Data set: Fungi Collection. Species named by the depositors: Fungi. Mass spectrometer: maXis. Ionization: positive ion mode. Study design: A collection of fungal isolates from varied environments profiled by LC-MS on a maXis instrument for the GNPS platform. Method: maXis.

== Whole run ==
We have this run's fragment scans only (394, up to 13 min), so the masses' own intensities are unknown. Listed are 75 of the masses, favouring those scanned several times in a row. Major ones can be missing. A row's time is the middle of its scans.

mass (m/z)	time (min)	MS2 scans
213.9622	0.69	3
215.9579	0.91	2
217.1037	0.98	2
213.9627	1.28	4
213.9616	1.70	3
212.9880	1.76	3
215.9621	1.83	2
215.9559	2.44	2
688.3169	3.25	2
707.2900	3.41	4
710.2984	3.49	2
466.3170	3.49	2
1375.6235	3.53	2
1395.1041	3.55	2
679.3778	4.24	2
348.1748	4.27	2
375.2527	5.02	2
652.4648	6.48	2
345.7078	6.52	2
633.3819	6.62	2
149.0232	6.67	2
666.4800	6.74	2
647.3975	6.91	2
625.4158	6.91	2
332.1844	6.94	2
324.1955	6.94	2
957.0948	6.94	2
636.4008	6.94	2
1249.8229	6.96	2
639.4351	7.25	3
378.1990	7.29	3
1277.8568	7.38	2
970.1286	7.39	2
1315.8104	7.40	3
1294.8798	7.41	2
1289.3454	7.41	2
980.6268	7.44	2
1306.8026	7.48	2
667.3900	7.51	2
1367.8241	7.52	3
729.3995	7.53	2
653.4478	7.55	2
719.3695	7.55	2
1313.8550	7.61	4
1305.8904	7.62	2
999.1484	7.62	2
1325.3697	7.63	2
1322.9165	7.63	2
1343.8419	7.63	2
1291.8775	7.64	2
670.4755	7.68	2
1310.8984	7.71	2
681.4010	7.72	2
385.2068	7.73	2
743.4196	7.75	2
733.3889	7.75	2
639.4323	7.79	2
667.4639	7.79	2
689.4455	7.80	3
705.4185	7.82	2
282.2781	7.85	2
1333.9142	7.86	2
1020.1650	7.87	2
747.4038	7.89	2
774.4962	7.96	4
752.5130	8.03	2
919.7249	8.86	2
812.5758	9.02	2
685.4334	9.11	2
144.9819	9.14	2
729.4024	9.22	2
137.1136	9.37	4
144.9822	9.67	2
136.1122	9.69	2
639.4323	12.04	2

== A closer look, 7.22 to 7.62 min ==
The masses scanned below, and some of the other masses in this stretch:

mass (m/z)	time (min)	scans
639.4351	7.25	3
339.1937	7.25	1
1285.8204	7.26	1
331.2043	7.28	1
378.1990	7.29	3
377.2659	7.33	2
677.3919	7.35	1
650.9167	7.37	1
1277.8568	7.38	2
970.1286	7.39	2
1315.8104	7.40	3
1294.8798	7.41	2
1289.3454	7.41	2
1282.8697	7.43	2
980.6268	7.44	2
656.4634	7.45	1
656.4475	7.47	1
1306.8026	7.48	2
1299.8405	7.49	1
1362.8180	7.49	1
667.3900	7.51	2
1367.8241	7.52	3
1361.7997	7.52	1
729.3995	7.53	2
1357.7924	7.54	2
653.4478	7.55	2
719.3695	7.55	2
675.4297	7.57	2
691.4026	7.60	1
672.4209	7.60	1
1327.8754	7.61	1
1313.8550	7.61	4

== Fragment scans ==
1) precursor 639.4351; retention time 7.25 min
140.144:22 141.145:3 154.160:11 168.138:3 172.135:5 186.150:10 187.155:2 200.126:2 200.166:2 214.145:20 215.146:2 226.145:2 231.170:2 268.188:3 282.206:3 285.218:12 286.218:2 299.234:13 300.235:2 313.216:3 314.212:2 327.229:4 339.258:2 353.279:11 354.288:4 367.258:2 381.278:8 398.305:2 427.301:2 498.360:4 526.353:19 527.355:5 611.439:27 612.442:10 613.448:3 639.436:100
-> Losses from the precursor: CO to 611.439. By mass alone: 172.135 C9H18NO2+, 154.160 C10H20N+, 140.144 C9H18N+.

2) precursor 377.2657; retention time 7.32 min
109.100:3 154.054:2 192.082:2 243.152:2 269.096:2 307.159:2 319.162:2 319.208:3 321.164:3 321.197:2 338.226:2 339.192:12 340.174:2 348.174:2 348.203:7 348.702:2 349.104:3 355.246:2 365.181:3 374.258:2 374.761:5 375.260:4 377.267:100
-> Composition C21H38NaO4+; not identified further. This ion alone may not settle the call.

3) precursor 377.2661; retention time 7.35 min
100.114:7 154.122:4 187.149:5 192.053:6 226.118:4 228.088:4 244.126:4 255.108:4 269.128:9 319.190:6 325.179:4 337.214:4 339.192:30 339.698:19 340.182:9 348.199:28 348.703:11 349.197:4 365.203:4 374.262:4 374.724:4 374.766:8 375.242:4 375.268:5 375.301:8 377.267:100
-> Composition C21H38NaO4+; not identified further. This ion alone may not settle the call.

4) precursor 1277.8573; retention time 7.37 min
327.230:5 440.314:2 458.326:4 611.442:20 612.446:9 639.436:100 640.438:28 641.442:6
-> Tentative composition C66H117N8O16+. This ion alone may not settle the call. Much of the strong signal is not assigned to this ion.

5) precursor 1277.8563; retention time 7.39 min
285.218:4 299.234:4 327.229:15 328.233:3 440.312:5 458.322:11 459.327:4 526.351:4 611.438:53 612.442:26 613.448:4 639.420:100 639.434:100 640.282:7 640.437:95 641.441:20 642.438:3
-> Tentative composition C66H117N8O16+. This ion alone may not settle the call. Much of the strong signal is not assigned to this ion.

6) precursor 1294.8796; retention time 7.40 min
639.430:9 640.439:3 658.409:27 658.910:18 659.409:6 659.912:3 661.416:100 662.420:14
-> Tentative composition C66H120N9O16+. This ion alone may not settle the call. Much of the strong signal is not assigned to this ion.

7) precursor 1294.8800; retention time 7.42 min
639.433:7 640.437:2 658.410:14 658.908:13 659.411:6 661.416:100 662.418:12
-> Tentative composition C66H120N9O16+. This ion alone may not settle the call. Much of the strong signal is not assigned to this ion.

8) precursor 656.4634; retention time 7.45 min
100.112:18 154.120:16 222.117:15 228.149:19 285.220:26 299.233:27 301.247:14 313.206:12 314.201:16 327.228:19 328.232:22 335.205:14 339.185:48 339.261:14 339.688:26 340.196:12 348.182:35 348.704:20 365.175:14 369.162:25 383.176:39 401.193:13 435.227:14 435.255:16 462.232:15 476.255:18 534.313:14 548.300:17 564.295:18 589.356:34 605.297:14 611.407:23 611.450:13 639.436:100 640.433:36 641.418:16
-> Losses from the precursor: NH3 to 639.436, C2H7N to 611.407. By mass alone: 100.112 C6H14N+. Formula candidates: C35H66N3O6S+, score 0.23.

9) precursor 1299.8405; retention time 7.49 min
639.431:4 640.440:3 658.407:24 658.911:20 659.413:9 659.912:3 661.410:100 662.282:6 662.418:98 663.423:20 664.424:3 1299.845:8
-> Tentative composition C66H116N8NaO16+. This ion alone may not settle the call. Much of the strong signal is not assigned to this ion.

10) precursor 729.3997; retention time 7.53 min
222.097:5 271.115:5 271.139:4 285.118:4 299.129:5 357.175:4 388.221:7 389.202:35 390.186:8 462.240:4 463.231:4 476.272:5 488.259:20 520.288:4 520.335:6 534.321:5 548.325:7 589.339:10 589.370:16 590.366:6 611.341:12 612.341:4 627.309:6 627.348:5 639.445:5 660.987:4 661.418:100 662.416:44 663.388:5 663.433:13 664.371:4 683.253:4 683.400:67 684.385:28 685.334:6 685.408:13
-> Losses from the precursor: CO2 to 685.408, CH2O2 to 683.400.

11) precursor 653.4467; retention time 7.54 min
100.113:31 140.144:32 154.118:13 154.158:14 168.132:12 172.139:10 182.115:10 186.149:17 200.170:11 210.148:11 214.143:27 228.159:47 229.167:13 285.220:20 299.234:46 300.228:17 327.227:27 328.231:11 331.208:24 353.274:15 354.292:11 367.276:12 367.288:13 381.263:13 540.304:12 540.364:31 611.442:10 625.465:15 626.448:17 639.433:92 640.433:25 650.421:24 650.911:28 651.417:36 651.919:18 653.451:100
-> Likely formula C34H60N4O8 ([M+H]+, ion C34H61N4O8+). This ion alone may not settle the call.
Peaks:
  653.451 C34H61N4O8+ precursor
  639.433 C33H59N4O8+ (loss of CH2)
  611.442 C32H59N4O7+ (loss of C2H2O)
  367.288 C16H39N4O5+
  367.276 C17H39N2O6+
  354.292 C23H36N3+
  353.274 C15H37N4O5+
  300.228 C15H30N3O3+
  285.220 C20H29O+
  229.167 C10H21N4O2+
  228.159 C12H22NO3+
  214.143 C11H20NO3+
  210.148 C12H20NO2+
  186.149 C10H20NO2+
  182.115 C5H16N3O4+
  154.158 C10H20N+
  140.144 C9H18N+
  100.113 C6H14N+

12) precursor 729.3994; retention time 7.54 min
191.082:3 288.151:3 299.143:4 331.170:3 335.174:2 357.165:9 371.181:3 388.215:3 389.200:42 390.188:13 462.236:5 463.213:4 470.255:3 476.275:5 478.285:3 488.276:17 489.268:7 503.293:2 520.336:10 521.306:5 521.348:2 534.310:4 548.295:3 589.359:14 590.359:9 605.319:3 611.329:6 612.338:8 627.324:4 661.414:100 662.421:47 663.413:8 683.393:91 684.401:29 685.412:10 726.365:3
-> Losses from the precursor: CO2 to 685.412, CH2O2 to 683.393.

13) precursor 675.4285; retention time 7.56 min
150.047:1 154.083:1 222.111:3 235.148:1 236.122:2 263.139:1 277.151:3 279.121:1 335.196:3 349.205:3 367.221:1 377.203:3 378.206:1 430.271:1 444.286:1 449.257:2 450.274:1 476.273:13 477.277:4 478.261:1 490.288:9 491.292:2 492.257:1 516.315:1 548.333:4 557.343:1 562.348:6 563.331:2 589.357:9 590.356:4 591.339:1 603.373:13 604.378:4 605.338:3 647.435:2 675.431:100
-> Likely formula C34H60N4O8 ([M+Na]+, ion C34H60N4NaO8+). Class: Peptidomimetics. A better scan would help confirm this.
Possible structures for C34H60N4O8 [M+Na]+ (probability):
  CC(C)CC1NC(=O)C(C(C)C)NC(=O)C(C(C)C)OC(=O)C(CC(C)C)N(C)C(=O)C(C(C)C)NC(=O)C(CC(C)C)OC1=O (0.05)
  Sporidesmolide II, CCC(C)C1N=C(O)C(C(C)C)OC(=O)C(CC(C)C)N(C)C(=O)C(C(C)C)N=C(O)C(C(C)C)OC(=O)C(CC(C)C)N=C1O (0.04)
  CC(C)CC1C(=O)OC(C(C)C)C(=O)NC(C(C)C)C(=O)N(C)C(CC(C)C)C(=O)OC(C(C)C)C(=O)NC(C(C)C)C(=O)N1C (in silico) (0.03)
  other (0.88)
Peaks:
  675.431 C34H60N4NaO8+ precursor
  647.435 C33H60N4NaO7+ (loss of CO)
  591.339 C28H48N4NaO8+ (loss of C6H12)
  236.122 C8H18N3O5+

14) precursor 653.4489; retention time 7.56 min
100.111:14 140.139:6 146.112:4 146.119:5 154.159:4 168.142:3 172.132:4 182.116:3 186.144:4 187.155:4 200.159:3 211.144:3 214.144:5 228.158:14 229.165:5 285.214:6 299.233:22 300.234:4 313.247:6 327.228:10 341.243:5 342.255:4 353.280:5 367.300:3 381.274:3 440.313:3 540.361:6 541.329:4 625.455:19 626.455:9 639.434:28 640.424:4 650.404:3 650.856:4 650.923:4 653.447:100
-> Tentative composition C34H61N4O8+.
Possible structures for C34H60N4O8 [M+H]+ (probability):
  Sporidesmolide II, CCC(C)C1N=C(O)C(C(C)C)OC(=O)C(CC(C)C)N(C)C(=O)C(C(C)C)N=C(O)C(C(C)C)OC(=O)C(CC(C)C)N=C1O (0.38)
  CC(C)CC1NC(=O)C(C(C)C)NC(=O)C(C(C)C)OC(=O)C(CC(C)C)N(C)C(=O)C(C(C)C)NC(=O)C(CC(C)C)OC1=O (0.12)
  other (0.50)
Peaks:
  653.447 C34H61N4O8+ precursor
  639.434 C33H59N4O8+ (loss of CH2)
  625.455 C33H61N4O7+ (loss of CO)
  540.361 C28H50N3O7+
  440.313 C23H42N3O5+
  367.300 C26H39O+
  342.255 C21H32N3O+
  341.243 C18H33N2O4+
  327.228 C17H31N2O4+
  313.247 C17H33N2O3+
  229.165 C10H21N4O2+
  228.158 C12H22NO3+
  214.144 C11H20NO3+
  211.144 C11H19N2O2+
  187.155 C8H19N4O+
  172.132 C9H18NO2+
  154.159 C10H20N+
  146.119 C7H16NO2+
  100.111 C6H14N+

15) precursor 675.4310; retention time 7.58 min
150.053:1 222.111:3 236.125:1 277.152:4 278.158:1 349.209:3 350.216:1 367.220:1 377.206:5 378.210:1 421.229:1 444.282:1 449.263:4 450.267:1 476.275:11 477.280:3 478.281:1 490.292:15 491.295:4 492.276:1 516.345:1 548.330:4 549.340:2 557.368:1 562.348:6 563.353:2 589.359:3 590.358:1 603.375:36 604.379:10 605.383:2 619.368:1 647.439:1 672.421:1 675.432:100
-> Likely formula C34H60N4O8 ([M+Na]+, ion C34H60N4NaO8+).

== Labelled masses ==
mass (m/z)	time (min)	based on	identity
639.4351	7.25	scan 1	not assigned
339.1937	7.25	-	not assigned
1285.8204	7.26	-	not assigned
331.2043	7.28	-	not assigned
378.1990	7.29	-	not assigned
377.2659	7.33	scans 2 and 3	probably C21H38NaO4+
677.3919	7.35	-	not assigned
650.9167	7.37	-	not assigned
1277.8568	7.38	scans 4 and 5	tentatively C66H117N8O16+ (the spectrum may be mixed)
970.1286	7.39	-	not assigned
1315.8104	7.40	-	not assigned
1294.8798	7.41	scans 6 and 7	tentatively C66H120N9O16+ (the spectrum may be mixed)
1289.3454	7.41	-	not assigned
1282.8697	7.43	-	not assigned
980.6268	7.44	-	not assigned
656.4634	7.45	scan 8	not assigned
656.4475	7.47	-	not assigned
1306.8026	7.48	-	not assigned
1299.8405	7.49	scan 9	tentatively C66H116N8NaO16+ (the spectrum may be mixed)
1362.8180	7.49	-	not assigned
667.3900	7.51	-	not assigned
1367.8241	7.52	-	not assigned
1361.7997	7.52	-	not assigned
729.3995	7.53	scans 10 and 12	not assigned
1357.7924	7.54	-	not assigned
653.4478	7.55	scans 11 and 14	probably C34H60N4O8 [M+H]+
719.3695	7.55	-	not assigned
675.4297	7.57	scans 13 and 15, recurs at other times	probably C34H60N4O8 [M+Na]+ (perhaps background, or a peak's tail)
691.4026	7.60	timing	probably [M+K]+ of the molecule that gives 653.4478 (C34H60N4O8)
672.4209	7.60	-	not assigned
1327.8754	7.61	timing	probably [2M+Na]+ of the molecule that gives 653.4478 (C34H60N4O8)
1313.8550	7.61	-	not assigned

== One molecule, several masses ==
- At 7.55 min, 3 masses probably come from one molecule, C34H60N4O8: 653.4478 [M+H]+, 691.4026 [M+K]+ and 1327.8754 [2M+Na]+.